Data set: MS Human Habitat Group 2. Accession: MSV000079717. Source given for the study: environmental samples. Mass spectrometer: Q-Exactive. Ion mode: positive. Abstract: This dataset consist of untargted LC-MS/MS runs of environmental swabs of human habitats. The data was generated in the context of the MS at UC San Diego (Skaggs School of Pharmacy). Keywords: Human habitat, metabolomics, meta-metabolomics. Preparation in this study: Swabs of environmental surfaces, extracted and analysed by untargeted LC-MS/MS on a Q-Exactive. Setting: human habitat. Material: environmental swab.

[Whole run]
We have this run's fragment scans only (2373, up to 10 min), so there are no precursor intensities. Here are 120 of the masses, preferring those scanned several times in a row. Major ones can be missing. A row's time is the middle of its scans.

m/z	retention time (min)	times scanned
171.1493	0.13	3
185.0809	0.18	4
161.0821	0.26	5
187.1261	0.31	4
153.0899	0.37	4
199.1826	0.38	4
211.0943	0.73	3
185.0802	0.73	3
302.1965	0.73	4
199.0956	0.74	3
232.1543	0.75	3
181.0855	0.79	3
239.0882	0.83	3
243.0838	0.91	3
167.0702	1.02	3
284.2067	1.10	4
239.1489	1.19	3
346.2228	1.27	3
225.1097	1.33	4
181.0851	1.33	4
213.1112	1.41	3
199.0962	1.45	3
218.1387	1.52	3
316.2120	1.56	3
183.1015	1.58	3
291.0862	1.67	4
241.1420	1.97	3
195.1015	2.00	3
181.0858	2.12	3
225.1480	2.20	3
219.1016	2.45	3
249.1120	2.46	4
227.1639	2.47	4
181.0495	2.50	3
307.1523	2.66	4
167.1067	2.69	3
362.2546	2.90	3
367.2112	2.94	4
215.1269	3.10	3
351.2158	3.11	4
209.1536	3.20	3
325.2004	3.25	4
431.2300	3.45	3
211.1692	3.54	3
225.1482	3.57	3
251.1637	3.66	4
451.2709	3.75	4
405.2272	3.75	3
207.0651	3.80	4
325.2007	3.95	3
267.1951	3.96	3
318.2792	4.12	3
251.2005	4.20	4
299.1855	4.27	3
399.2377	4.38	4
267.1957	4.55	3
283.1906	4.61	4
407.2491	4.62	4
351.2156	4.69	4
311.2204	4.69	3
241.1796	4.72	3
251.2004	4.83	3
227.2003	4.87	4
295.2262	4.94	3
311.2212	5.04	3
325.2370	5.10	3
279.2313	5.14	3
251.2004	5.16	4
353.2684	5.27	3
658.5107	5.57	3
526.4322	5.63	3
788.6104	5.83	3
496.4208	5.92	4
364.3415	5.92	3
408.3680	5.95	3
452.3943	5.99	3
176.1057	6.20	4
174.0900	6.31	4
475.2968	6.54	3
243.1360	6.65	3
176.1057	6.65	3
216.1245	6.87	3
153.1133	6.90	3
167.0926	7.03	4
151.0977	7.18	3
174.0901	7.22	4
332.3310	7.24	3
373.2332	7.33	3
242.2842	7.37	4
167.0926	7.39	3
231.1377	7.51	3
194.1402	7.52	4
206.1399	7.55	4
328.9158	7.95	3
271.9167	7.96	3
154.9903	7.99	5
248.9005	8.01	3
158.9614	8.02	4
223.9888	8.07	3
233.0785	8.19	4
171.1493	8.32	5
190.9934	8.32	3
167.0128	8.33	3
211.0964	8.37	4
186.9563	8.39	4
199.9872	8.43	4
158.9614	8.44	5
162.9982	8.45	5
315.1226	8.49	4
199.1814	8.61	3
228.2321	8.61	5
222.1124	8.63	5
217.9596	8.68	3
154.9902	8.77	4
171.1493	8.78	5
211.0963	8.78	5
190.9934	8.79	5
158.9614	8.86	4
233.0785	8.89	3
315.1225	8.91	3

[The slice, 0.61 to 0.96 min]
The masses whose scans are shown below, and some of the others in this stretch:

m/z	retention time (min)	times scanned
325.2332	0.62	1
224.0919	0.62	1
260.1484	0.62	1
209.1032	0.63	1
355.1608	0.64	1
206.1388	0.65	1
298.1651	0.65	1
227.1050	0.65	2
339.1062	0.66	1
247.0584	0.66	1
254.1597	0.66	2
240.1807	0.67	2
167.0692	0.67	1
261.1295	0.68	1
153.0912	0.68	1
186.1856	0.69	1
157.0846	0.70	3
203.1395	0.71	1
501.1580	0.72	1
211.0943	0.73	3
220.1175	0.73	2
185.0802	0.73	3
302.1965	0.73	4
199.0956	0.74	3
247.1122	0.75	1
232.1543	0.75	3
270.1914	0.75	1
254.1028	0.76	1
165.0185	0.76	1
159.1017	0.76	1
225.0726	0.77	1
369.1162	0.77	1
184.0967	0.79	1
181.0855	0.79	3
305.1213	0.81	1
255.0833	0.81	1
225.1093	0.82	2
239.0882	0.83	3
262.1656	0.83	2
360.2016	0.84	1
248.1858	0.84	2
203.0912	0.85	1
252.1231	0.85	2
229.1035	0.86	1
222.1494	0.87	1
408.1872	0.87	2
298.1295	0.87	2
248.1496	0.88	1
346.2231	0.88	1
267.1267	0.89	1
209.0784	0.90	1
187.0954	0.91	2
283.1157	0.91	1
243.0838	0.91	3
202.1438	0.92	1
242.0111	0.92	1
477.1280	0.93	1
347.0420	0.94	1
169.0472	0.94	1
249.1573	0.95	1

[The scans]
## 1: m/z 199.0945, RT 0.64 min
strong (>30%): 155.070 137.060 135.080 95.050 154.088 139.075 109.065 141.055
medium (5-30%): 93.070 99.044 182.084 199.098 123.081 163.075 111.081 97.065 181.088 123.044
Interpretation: Small ions: 123.044 C7H7O2+. No formula scored well. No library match.

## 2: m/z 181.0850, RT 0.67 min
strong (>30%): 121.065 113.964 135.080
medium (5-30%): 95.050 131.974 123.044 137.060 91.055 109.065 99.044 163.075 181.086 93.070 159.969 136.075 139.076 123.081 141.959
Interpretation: Losses from the precursor: H2O to 163.075, C2H2O to 139.076, CH2O2 to 135.080, C2H4O2 to 121.065. Ion formula probably C10H13O3+.

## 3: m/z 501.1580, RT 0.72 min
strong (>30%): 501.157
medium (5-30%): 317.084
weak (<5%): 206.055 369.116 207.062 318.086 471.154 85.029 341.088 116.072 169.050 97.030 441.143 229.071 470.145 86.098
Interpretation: Losses from the precursor: C5H8O4 to 369.116. Tentatively COc1cc(OC)c(OC2OC(COC3OCC(O)(CO)C3O)C(O)C(O)C2O)c(OC)c1 or a related isomer (C20H30O13, [M+Na]+). Class: Organooxygen compounds.

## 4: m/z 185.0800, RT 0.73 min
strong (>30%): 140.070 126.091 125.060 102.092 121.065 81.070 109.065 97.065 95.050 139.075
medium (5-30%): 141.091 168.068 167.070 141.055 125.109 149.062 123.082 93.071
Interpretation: Losses from the precursor: CO2 to 141.091, CH2O2 to 139.075, C2H4O2 to 125.060, CH2O2 + H2O to 121.065. Likely formula C9H12O4 ([M+H]+, ion C9H13O4+).
Structure candidates for C9H12O4 [M+H]+, most likely first: Vanylglycol, COc1cc(C(O)CO)ccc1O (15%); none of these (85%)

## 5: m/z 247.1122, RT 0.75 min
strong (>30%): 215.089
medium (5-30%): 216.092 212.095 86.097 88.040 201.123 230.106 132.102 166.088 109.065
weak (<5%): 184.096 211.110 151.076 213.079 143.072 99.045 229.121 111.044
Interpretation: Small ions: 132.102 C6H14NO2+, 109.065 C7H9O+, 88.040 C3H6NO2+, 86.097 C5H12N+. No formula scored well. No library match.

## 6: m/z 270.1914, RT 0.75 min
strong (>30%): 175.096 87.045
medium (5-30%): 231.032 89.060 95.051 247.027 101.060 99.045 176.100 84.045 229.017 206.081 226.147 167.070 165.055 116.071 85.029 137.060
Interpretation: Likely formula C11H24O6 ([M+NH4]+, ion C11H28NO6+). This scan alone may not settle the call.

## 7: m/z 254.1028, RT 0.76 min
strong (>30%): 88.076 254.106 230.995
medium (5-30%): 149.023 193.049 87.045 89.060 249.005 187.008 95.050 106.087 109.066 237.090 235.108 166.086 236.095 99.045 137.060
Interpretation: Ion formula probably C12H16NO5+.

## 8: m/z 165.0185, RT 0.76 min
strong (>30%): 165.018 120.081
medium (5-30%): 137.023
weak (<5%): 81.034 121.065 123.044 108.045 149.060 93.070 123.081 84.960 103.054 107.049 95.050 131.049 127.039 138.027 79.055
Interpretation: Losses from the precursor: CO to 137.023. No formula scored well. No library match.

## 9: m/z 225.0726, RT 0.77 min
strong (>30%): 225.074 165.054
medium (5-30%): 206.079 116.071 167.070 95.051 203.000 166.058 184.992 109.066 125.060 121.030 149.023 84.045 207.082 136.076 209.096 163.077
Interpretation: Ion formula probably C9H14NaO5+. Another ion of the same compound would help confirm this.

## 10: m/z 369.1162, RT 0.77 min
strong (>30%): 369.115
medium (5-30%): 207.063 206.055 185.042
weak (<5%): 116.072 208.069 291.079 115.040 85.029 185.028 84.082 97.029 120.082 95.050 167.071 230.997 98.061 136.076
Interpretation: Losses from the precursor: C6H10O5 to 207.063. Likely formula C15H22O9 ([M+Na]+, ion C15H22NaO9+).

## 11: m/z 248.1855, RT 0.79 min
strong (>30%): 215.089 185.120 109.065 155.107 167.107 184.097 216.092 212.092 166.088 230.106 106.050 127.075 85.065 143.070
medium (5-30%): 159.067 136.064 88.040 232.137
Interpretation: Ion formula probably C12H26NO4+. Much of the strong signal is not assigned to this ion.

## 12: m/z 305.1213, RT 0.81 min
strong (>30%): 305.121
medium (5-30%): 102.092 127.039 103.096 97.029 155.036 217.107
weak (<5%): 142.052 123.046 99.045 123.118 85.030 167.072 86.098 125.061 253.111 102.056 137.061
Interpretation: Small ions: 102.092 C5H12NO+, 97.029 C5H5O2+. No formula scored well. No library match.

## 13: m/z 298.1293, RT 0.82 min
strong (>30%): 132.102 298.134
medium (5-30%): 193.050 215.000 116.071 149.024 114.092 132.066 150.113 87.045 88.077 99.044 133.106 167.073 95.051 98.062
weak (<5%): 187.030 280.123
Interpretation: Tentatively 2-[2-[bis(2-hydroxyethyl)amino]ethoxycarbonyl]benzoic acid, O=C(O)c1ccccc1C(=O)OCCN(CCO)CCO (C14H19NO6, [M+H]+). Class: Benzene and substituted derivatives.
Structure candidates for C14H19NO6 [M+H]+, most likely first: 2-[2-[bis(2-hydroxyethyl)amino]ethoxycarbonyl]benzoic acid, O=C(O)c1ccccc1C(=O)OCCN(CCO)CCO (64%); none of these (36%)

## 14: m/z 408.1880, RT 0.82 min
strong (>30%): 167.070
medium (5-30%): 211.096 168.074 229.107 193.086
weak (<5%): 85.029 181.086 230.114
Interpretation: Tentatively COc1cc(CC(O)CO)cc(OC)c1OC1OC(CO)C(O)C(O)C1O or a related isomer (C17H26O10, [M+NH4]+).

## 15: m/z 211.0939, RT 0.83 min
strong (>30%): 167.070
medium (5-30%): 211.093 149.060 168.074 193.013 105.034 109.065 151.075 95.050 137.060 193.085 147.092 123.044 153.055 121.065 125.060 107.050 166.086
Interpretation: Ion formula probably C9H16NaO4+. This spectrum alone may not be enough to confirm it.

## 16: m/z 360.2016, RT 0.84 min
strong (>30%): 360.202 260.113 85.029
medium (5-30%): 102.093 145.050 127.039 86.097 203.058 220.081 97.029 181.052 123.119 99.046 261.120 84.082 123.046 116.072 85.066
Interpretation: Ion formula probably C17H30NO7+.

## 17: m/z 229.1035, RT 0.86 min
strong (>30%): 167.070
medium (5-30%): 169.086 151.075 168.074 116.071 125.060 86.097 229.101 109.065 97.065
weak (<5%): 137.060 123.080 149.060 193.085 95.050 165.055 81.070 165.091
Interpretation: Ion formula probably C9H18NaO5+. This spectrum alone may not be enough to confirm it.

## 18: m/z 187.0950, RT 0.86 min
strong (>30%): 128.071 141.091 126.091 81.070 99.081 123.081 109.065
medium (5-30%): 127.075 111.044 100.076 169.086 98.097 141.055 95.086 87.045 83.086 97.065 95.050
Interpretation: Losses from the precursor: H2O to 169.086, CH2O2 to 141.091. Likely formula C9H14O4 ([M+H]+, ion C9H15O4+).

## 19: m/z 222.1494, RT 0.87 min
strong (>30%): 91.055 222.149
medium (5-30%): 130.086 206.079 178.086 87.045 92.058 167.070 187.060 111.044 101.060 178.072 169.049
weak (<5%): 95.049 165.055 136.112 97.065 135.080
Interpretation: Ion formula probably C13H20NO2+.

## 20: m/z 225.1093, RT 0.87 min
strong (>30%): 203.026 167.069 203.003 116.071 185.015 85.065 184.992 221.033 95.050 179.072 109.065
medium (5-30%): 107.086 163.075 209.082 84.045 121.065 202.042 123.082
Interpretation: Small ions: 116.071 C5H10NO2+, 85.065 C5H9O+. No formula scored well. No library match.

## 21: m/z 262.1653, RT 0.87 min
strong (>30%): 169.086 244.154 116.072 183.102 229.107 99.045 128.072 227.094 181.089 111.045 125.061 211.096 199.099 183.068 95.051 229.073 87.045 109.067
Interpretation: Losses from the precursor: H2O to 244.154. Ion formula probably C12H24NO5+. Much of the strong signal is not assigned to this ion.

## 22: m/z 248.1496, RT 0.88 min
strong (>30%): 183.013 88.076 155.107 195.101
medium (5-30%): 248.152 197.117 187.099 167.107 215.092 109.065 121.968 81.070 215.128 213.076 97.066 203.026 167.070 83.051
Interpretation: Ion formula probably C11H22NO5+. Another ion of the same compound would help confirm this.

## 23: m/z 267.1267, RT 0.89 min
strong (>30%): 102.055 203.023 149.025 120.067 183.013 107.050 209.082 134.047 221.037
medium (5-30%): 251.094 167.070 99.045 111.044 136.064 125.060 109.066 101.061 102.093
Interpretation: Small ions: 107.050 C7H7O+. No formula scored well. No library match.

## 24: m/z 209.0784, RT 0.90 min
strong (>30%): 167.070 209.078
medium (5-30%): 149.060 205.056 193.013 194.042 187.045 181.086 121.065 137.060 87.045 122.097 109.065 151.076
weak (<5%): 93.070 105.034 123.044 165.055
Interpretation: Likely formula C9H14O4 ([M+Na]+, ion C9H14NaO4+). Another ion of the same compound would help confirm this.

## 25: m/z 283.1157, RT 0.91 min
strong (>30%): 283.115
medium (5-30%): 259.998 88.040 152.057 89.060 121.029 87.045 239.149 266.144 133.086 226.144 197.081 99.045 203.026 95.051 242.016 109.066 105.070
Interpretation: Small ions: 133.086 C6H13O3+, 99.045 C5H7O2+, 89.060 C4H9O2+, 88.040 C3H6NO2+, 87.045 C4H7O2+. No formula scored well. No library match.

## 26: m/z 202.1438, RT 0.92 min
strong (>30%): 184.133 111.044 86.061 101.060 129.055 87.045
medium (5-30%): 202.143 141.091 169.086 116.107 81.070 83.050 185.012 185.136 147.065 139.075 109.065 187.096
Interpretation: Likely formula C10H19NO3 ([M+H]+, ion C10H20NO3+).

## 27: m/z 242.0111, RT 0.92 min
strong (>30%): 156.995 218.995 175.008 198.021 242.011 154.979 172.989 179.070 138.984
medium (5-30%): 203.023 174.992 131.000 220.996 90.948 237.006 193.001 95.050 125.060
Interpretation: Probably not a sample metabolite as such: iron adduct ion, FeC8H12NO4+.

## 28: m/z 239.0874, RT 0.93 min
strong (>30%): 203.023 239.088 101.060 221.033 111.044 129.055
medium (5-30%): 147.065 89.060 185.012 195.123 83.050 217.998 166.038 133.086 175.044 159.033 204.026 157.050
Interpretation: Small ions: 129.055 C6H9O3+, 111.044 C6H7O2+, 83.050 C5H7O+. No formula scored well. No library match.

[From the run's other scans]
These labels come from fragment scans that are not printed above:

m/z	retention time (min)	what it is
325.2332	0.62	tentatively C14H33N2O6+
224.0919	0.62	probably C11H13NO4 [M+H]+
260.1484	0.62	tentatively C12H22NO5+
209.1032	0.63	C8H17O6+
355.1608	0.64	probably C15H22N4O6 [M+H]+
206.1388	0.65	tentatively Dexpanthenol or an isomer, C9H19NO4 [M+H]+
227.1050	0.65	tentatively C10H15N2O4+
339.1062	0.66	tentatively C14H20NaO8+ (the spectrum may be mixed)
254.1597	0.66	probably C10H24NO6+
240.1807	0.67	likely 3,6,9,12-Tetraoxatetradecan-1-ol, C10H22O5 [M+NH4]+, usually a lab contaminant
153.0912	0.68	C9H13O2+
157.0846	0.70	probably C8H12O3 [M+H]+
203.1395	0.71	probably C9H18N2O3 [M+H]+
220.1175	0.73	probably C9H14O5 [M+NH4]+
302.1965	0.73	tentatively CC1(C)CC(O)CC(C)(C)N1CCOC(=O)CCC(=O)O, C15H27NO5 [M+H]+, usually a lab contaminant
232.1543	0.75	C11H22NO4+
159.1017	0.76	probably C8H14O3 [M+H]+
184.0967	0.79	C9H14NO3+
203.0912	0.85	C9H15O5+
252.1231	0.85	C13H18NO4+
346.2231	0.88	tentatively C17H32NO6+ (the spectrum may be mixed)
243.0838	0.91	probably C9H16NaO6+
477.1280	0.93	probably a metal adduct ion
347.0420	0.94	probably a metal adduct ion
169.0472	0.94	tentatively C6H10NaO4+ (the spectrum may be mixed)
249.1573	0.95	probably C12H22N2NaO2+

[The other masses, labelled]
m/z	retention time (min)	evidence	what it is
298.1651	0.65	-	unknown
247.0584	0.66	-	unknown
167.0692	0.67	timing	probably [M+H-H2O]+ of the molecule that gives 185.0802 (C9H12O4)
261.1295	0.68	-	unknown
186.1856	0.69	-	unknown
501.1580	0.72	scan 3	tentatively COc1cc(OC)c(OC2OC(COC3OCC(O)(CO)C3O)C(O)C(O)C2O)c(OC)c1 or an isomer, C20H30O13 [M+Na]+
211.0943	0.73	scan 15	tentatively C9H16NaO4+
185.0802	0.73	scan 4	probably C9H12O4 [M+H]+
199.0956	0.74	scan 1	unknown
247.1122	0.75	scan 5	unknown
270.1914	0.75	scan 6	probably C11H24O6 [M+NH4]+
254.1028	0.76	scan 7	tentatively C12H16NO5+
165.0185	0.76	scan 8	unknown
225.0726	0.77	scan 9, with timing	probably [M+Na]+ of the molecule that gives 220.1175 (C9H14O5)
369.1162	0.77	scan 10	probably C15H22O9 [M+Na]+
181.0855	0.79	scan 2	tentatively C10H13O3+
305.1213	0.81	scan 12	unknown
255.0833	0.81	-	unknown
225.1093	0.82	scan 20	unknown
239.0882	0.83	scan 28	unknown
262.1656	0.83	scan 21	tentatively C12H24NO5+ (the spectrum may be mixed)
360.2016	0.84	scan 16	tentatively C17H30NO7+
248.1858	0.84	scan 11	tentatively C12H26NO4+ (the spectrum may be mixed)
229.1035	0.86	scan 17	tentatively C9H18NaO5+
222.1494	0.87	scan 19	tentatively C13H20NO2+
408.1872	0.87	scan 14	tentatively COc1cc(CC(O)CO)cc(OC)c1OC1OC(CO)C(O)C(O)C1O or an isomer, C17H26O10 [M+NH4]+
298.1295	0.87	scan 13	tentatively 2-[2-[bis(2-hydroxyethyl)amino]ethoxycarbonyl]benzoic acid, C14H19NO6 [M+H]+, usually a lab contaminant
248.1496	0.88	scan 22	tentatively C11H22NO5+
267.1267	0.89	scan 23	unknown
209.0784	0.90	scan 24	probably C9H14O4 [M+Na]+
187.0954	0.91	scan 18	probably C9H14O4 [M+H]+
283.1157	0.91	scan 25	unknown
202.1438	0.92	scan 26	probably C10H19NO3 [M+H]+
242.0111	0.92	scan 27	probably an iron adduct ion

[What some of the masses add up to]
- At 0.73 min, 2 masses probably come from one molecule, C9H14O5: 220.1175 [M+NH4]+ and 225.0726 [M+Na]+.
- At 0.73 min, 2 masses probably come from one molecule, C9H12O4: 185.0802 [M+H]+ and 167.0692 [M+H-H2O]+.